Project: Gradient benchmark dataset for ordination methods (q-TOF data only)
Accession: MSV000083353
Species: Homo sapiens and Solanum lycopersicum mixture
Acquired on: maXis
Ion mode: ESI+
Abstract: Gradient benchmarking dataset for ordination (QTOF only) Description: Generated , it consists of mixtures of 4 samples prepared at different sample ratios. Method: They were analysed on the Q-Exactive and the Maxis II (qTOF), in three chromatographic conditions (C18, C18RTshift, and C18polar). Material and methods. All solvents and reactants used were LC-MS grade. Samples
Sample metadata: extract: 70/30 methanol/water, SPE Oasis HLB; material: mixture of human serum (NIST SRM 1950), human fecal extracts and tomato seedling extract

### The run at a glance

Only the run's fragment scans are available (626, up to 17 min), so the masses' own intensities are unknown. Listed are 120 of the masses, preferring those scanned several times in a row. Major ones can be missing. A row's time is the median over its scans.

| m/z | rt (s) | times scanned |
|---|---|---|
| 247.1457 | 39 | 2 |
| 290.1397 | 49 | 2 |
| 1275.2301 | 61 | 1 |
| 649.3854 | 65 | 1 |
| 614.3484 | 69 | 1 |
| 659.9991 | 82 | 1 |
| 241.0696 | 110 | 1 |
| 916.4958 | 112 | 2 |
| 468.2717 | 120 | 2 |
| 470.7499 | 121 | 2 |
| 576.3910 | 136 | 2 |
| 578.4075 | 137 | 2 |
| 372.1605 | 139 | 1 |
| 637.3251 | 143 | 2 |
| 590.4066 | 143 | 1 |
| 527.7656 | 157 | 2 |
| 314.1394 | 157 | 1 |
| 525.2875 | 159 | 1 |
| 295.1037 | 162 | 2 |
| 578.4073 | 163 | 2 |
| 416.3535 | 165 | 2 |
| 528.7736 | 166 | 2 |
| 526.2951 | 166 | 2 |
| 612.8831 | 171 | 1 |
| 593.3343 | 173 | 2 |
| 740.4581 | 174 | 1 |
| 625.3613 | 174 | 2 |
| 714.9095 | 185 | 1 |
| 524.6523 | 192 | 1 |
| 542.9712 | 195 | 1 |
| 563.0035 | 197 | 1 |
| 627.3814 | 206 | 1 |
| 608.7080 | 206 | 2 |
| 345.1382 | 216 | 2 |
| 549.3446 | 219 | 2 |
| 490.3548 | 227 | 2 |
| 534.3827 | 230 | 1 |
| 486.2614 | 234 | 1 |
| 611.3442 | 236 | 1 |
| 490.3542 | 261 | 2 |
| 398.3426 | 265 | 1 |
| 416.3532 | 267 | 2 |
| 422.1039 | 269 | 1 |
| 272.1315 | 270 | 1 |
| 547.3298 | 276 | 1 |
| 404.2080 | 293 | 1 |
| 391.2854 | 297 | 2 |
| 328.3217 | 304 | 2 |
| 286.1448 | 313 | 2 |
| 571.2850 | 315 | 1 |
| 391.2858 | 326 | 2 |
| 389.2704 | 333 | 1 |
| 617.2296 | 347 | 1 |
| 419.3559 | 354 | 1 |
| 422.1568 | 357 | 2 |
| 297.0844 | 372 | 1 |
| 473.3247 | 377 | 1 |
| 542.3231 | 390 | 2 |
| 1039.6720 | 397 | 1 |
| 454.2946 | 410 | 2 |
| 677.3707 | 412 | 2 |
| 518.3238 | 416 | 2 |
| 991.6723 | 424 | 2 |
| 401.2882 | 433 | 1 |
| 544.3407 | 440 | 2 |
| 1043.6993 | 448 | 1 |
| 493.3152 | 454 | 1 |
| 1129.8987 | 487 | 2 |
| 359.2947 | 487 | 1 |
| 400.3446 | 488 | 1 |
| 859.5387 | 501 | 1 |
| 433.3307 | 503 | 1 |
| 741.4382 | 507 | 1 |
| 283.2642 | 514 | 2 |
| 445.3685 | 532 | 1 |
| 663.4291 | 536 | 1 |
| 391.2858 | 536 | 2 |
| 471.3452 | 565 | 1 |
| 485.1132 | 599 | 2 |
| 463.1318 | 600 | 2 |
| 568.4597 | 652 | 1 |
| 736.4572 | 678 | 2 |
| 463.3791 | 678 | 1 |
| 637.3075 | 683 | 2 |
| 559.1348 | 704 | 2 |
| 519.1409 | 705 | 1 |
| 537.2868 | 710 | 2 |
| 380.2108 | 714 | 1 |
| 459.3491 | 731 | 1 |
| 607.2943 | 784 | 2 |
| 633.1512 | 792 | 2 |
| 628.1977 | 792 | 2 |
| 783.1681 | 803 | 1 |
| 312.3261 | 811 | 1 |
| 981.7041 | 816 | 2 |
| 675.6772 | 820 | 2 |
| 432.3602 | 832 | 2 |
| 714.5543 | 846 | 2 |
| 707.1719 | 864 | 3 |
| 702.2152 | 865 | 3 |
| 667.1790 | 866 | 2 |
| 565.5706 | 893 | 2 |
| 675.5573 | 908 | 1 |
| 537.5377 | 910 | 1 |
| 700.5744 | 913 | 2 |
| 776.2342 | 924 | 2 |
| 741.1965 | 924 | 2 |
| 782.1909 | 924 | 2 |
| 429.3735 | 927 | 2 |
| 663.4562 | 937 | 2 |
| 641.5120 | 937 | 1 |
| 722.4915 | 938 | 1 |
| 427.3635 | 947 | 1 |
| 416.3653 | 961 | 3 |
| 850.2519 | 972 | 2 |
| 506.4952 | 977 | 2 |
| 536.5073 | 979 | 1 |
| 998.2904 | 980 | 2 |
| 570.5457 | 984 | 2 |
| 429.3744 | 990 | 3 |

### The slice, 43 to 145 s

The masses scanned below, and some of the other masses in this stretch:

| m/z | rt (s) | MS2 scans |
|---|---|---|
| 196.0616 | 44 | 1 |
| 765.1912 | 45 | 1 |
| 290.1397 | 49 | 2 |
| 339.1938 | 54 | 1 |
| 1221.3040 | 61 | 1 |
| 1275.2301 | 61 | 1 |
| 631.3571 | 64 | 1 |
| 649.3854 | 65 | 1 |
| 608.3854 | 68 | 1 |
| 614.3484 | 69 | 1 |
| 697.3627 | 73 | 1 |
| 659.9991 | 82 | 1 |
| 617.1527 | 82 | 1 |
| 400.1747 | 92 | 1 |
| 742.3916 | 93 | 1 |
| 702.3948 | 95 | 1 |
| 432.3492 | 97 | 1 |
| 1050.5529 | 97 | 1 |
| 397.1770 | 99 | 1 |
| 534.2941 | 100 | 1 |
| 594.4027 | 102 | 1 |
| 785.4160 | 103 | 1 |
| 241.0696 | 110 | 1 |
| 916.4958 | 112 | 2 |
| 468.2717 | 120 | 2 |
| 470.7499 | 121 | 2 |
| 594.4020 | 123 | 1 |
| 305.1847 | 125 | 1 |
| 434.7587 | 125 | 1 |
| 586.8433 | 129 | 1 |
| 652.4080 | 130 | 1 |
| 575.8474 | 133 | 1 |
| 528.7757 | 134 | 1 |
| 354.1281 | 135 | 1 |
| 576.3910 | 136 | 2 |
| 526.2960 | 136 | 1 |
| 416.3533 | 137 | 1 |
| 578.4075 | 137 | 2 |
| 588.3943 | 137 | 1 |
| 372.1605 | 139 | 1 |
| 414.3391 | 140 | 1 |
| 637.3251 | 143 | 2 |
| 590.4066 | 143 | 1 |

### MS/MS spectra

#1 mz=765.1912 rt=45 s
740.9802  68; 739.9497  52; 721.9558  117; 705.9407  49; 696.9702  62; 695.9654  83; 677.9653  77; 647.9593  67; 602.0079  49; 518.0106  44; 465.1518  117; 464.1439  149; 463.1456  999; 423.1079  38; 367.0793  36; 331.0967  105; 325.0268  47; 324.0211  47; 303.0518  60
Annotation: [M+Na]+ of C32H38O20; probably quercetin 3-(2G-xylosylrutinoside), CC1OC(OCC2OC(Oc3c(-c4ccc(O)c(O)c4)oc4cc(O)cc(O)c4c3=O)C(OC3OCC(O)C(O)C3O)C(O)C2O)C(O)C(O)C1O or a near isomer. (p = 0.88). Likely class: Flavonoids.
Possible structures for C32H38O20 [M+Na]+ (probability):
  0.06 quercetin 3-(2G-xylosylrutinoside), CC1OC(OCC2OC(Oc3c(-c4ccc(O)c(O)c4)oc4cc(O)cc(O)c4c3=O)C(OC3OCC(O)C(O)C3O)C(O)C2O)C(O)C(O)C1O
  0.05 CC1OC(OCC2OC(Oc3c(-c4ccc(O)c(O)c4)oc4cc(O)cc(O)c4c3=O)C(OC3OCC(O)(CO)C3O)C(O)C2O)C(O)C(O)C1O
  0.04 Helicianeoide B, CC1OC(Oc2c(-c3ccc(O)c(O)c3)oc3cc(O)cc(O)c3c2=O)C(OC2OC(COC3OCC(O)C(O)C3O)C(O)C(O)C2O)C(O)C1O
  0.85 not listed
Annotated peaks:
  303.0518 = C15H11O7+
  464.1439 = C24H25NaO8+•

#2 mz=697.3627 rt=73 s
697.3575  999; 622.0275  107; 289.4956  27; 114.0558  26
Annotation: Ion formula probably C37H51N4O9+. What was isolated is the M+2 isotope of that ion.

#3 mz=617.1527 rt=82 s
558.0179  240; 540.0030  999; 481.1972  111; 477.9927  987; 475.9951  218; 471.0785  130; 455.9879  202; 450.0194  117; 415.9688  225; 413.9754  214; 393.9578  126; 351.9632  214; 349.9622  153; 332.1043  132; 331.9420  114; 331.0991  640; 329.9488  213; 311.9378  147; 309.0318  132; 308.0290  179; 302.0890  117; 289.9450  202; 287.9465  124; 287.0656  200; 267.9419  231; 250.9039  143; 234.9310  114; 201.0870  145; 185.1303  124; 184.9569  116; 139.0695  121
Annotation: The ion is C27H30NaO15+. This scan alone may not settle the call. Some main peaks are unassigned, so the spectrum may be mixed.

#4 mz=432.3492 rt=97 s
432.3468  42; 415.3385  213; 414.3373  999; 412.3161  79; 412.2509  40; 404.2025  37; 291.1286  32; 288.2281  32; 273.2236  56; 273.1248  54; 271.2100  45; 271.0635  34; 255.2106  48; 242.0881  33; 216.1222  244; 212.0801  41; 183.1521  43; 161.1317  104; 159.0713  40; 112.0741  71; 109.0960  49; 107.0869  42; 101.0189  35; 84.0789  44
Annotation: Ion C27H46NO3+, likely [M+H]+ of C27H45NO3; structure open. (p = 0.90). Likely class: Steroids and steroid derivatives. This scan alone may not settle the call.
Possible structures for C27H45NO3 [M+H]+ (probability):
  0.09 CC1CNC2C(C)C3C(CC4C5CCC6CC(O)CCC6(C)C5CCC43C)OC2(O)C1
  0.05 CC1CNC2(CC1O)OC1CC3C4CCC5CC(O)CCC5(C)C4CCC3(C)C1C2C
  0.03 Peimine, CC1CCC2N(C1)CC1C3CC4C(CC(O)C5CC(O)CCC54C)C3CCC1C2(C)O
  0.83 not listed
Annotated peaks:
  161.1317 = C12H17+
  255.2106 = C19H27+
  273.2236 = C19H29O+
  414.3373 = C27H44NO2+
  432.3468 = C27H46NO3+ precursor

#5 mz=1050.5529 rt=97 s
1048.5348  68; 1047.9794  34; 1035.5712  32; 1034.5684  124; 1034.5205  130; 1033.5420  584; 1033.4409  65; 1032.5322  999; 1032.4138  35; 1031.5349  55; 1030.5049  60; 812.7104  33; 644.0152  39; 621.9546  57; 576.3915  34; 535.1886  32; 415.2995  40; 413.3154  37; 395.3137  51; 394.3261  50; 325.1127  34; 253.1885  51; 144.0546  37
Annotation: Ion C50H84NO22+, likely [M+H]+ of C50H83NO22; structure open. (p = 0.88). Likely class: Steroids and steroid derivatives. This scan alone may not settle the call.
Possible structures for C50H83NO22 [M+H]+ (probability):
  0.15 Lycoperoside H, CC1CNC2C(C)C3C(CC4C5CCC6CC(OC7OC(CO)C(OC8OC(CO)C(O)C(OC9OCC(O)C(O)C9O)C8OC8OC(CO)C(O)C(O)C8O)C(O)C7O)CCC6(C)C5CCC43C)OC2(O)C1
  0.12 CC1CNC2(OC3CC4C5CCC6CC(OC7OC(CO)C(OC8OC(CO)C(O)C(OC9OCC(O)C(O)C9O)C8OC8OC(CO)C(O)C(O)C8O)C(O)C7O)CCC6(C)C5CCC4(C)C3C2C)C(O)C1 (in silico)
  0.73 not listed
Annotated peaks:
  395.3137 = C24H43O4+
  415.2995 = C30H39O+
  1032.5322 = C50H82NO21+
  1033.5420 = C50H83NO21+•
  1034.5205 = C49H80NO22+

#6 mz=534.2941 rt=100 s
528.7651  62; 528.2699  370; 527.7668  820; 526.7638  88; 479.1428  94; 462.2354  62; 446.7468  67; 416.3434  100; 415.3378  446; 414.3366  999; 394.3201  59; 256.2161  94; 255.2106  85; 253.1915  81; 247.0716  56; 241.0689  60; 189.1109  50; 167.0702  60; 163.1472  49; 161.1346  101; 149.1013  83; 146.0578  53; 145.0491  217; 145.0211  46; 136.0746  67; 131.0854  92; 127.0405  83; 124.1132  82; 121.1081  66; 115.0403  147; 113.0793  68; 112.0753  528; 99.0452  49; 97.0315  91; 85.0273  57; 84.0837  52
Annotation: Ion formula probably C25H44NO11+. Some main peaks are unassigned, so the spectrum may be mixed.

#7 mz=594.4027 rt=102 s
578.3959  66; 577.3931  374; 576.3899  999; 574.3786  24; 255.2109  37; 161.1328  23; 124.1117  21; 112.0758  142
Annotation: Ion formula probably C33H56NO8+. (p = 0.77). Likely class: Steroids and steroid derivatives.
Annotated peaks:
  112.0758 = C6H10NO+
  576.3899 = C33H54NO7+

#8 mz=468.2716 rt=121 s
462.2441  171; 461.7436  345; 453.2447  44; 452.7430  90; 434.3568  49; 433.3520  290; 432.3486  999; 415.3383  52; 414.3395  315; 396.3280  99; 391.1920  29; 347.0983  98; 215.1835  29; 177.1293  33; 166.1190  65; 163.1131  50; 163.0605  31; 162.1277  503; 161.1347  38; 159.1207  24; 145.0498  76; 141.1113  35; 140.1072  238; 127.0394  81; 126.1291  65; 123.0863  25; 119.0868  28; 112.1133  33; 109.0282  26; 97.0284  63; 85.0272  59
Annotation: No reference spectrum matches. Formula: undetermined. Fragments with one fitting formula: 162.1277 C11H16N+, 126.1291 C8H16N+.

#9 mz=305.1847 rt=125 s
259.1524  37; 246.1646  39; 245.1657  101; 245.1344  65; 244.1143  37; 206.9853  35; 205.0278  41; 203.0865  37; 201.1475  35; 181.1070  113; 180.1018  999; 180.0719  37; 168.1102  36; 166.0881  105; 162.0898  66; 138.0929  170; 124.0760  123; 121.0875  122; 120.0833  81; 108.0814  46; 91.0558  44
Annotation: Ion formula probably C17H25N2O3+. This scan alone may not settle the call. (p = 0.76).
Annotated peaks:
  108.0814 = C7H10N+
  124.0760 = C7H10NO+
  180.1018 = C10H14NO2+
  245.1657 = C15H21N2O+

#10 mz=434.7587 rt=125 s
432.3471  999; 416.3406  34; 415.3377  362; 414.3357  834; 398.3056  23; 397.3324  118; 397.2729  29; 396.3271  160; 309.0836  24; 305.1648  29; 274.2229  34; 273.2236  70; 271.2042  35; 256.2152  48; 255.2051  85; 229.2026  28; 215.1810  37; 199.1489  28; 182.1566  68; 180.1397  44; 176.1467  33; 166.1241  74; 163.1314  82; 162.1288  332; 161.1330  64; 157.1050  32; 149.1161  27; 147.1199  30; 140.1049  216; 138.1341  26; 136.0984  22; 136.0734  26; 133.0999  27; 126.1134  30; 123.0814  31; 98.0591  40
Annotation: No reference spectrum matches. Formula: undetermined. Fragments with one fitting formula: 166.1241 C10H16NO+, 162.1288 C11H16N+, 161.1330 C12H17+.

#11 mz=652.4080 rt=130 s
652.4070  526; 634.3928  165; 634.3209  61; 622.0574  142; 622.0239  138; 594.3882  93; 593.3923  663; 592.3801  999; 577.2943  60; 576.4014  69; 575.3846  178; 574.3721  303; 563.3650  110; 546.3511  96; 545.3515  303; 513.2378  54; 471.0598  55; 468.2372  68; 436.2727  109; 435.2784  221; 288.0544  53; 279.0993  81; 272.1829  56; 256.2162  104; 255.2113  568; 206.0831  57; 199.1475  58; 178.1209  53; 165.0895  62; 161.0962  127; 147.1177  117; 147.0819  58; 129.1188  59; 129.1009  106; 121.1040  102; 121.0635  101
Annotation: Ion C35H58NO10+, likely [M+H]+ of C35H57NO10; structure open. (p = 0.83).
Possible structures for C35H57NO10 [M+H]+ (probability):
  0.21 CC(=O)OC1CC(CO)CNC12OC1CC3C4CCC5CC(OC6OC(CO)C(O)C(O)C6O)CCC5(C)C4CCC3(C)C1C2C (in silico)
  0.79 not listed
Annotated peaks:
  147.0819 = C10H11O+
  147.1177 = C11H15+
  161.0962 = C11H13O+
  199.1475 = C15H19+
  255.2113 = C19H27+
  436.2727 = C24H38NO6+
  545.3515 = C32H49O7+
  575.3846 = C33H53NO7+•
  593.3923 = C33H55NO8+•
  634.3928 = C35H56NO9+
  652.4070 = C35H58NO10+ precursor

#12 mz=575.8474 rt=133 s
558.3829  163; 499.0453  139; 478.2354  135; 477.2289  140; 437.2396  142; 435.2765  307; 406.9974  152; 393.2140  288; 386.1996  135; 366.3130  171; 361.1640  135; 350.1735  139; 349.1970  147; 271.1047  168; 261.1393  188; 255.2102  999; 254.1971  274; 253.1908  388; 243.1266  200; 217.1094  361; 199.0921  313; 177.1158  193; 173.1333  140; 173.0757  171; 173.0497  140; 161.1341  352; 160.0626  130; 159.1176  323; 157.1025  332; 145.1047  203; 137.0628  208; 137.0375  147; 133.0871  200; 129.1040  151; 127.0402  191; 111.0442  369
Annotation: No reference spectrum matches. Formula: undetermined. Fragments with one fitting formula: 173.1333 C13H17+, 159.1176 C12H15+, 157.1025 C12H13+.

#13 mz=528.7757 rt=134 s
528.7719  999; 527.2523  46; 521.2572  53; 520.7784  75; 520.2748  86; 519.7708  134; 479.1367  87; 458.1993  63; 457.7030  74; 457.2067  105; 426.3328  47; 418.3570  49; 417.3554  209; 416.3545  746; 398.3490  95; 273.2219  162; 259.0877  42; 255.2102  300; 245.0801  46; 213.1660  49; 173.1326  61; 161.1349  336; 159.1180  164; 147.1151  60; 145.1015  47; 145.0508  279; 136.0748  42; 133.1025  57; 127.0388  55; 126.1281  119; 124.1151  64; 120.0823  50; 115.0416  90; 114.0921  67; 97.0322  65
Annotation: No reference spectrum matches. Formula: undetermined. Fragments with one fitting formula: 173.1326 C13H17+, 159.1180 C12H15+, 145.1015 C11H13+, 133.1025 C10H13+, 126.1281 C8H16N+, 114.0921 C6H12NO+.

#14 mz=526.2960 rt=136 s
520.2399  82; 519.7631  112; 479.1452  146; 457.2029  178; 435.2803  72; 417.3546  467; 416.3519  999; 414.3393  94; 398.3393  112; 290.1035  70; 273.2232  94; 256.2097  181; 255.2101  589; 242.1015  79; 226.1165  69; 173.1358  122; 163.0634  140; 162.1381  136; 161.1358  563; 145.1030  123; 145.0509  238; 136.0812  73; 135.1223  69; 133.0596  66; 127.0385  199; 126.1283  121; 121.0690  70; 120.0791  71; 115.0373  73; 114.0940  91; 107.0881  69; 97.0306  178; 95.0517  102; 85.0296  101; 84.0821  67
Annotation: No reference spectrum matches. Formula: undetermined. Fragments with one fitting formula: 126.1283 C8H16N+, 85.0296 C4H5O2+, 84.0821 C5H10N+.

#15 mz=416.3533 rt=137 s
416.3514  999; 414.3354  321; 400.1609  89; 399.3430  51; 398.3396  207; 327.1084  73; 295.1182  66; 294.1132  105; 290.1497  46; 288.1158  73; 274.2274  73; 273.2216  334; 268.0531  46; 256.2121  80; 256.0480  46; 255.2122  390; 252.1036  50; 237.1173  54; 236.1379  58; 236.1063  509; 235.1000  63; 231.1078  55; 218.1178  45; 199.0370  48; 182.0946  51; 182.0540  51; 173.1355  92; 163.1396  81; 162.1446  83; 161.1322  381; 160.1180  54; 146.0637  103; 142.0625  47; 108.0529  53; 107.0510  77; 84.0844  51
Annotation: The ion is C27H46NO2+.

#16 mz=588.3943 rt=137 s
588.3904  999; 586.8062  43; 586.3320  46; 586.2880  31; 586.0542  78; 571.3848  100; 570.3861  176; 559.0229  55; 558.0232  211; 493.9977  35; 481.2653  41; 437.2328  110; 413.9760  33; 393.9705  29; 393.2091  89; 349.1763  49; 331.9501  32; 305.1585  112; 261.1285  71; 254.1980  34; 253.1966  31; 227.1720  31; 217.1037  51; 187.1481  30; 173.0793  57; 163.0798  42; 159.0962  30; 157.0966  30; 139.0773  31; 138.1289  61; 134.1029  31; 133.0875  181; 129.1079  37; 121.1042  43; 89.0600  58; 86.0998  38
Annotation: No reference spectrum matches. Formula: undetermined. Precursor loses H2O to 570.3861. Fragments with one fitting formula: 138.1289 C9H16N+, 89.0600 C4H9O2+. Possible markers: 89.0600 (polyethylene glycol unit).

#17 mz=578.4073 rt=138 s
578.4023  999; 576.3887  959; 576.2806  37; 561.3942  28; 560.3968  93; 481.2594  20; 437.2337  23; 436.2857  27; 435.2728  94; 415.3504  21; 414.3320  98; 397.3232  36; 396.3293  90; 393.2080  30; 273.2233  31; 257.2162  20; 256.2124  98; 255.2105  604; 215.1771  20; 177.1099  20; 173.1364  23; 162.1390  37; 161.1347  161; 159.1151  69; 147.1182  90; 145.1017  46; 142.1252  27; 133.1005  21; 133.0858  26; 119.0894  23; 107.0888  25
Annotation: The ion is C33H56NO7+.

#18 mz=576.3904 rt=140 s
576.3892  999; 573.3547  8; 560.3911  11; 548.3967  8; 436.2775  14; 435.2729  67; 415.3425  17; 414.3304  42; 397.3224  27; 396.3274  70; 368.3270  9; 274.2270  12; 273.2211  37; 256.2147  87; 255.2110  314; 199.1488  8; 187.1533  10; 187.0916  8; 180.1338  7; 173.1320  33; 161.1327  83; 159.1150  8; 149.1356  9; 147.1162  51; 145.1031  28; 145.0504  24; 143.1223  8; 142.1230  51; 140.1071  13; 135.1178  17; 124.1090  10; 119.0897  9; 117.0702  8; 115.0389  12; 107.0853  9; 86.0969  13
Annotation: Ion C33H54NO7+, likely [M+H]+ of C33H53NO7; structure open. This scan alone may not settle the call. (p = 0.90).
Annotated peaks:
  86.0969 = C5H12N+
  135.1178 = C10H15+
  142.1230 = C8H16NO+
  145.0504 = C6H9O4+
  147.1162 = C11H15+
  161.1327 = C12H17+
  173.1320 = C13H17+
  255.2110 = C19H27+
  273.2211 = C19H29O+
  396.3274 = C27H42NO+
  414.3304 = C31H42+•
  415.3425 = C24H47O5+
  435.2729 = C25H39O6+
  576.3892 = C33H54NO7+ precursor

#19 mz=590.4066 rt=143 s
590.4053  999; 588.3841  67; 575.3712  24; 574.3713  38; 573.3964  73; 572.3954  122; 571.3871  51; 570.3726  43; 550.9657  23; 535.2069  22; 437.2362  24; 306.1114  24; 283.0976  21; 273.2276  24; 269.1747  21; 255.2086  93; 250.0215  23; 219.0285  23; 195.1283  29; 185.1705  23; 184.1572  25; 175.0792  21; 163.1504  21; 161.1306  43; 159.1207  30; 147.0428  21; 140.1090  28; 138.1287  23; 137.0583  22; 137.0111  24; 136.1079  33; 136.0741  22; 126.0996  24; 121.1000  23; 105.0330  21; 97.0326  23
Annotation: Ion formula probably C34H56NO7+. This scan alone may not settle the call.

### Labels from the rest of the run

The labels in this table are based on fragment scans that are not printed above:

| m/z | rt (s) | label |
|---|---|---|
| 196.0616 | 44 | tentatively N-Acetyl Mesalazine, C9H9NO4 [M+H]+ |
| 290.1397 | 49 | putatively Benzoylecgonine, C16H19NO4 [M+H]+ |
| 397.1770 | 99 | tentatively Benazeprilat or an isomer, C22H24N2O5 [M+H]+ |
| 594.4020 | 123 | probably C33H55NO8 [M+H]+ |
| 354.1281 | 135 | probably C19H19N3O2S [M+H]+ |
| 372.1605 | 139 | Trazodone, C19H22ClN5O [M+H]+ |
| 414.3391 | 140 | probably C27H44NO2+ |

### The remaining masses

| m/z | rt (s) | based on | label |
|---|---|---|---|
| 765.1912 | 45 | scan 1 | likely quercetin 3-(2G-xylosylrutinoside) or an isomer, C32H38O20 [M+Na]+ |
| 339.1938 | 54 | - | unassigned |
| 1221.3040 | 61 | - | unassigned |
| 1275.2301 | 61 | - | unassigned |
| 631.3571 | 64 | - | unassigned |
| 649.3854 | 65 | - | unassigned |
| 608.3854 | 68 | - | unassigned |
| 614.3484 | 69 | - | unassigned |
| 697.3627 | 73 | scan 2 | perhaps an isotope peak of C37H51N4O9+ |
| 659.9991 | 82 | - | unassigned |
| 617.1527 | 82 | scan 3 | probably C27H30NaO15+ (the spectrum may be mixed) |
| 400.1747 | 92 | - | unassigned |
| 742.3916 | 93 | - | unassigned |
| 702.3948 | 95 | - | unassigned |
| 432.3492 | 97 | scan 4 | probably C27H45NO3 [M+H]+ |
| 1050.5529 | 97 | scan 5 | probably C50H83NO22 [M+H]+ |
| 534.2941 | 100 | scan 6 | tentatively C25H44NO11+ (the spectrum may be mixed) |
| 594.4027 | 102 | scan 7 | tentatively C33H56NO8+ |
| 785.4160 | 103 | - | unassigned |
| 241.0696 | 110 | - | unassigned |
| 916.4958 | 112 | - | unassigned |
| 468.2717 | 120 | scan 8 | unassigned |
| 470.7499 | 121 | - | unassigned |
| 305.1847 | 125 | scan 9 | tentatively C17H25N2O3+ |
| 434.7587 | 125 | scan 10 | unassigned |
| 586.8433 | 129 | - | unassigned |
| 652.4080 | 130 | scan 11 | probably C35H57NO10 [M+H]+ |
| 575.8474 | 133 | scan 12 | unassigned |
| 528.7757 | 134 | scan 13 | unassigned |
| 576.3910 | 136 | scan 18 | probably C33H53NO7 [M+H]+ |
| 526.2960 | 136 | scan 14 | unassigned |
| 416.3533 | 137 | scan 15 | probably C27H46NO2+ |
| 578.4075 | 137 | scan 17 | probably C33H56NO7+ |
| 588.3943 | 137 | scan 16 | unassigned |
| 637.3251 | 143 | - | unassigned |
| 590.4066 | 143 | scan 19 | tentatively C34H56NO7+ |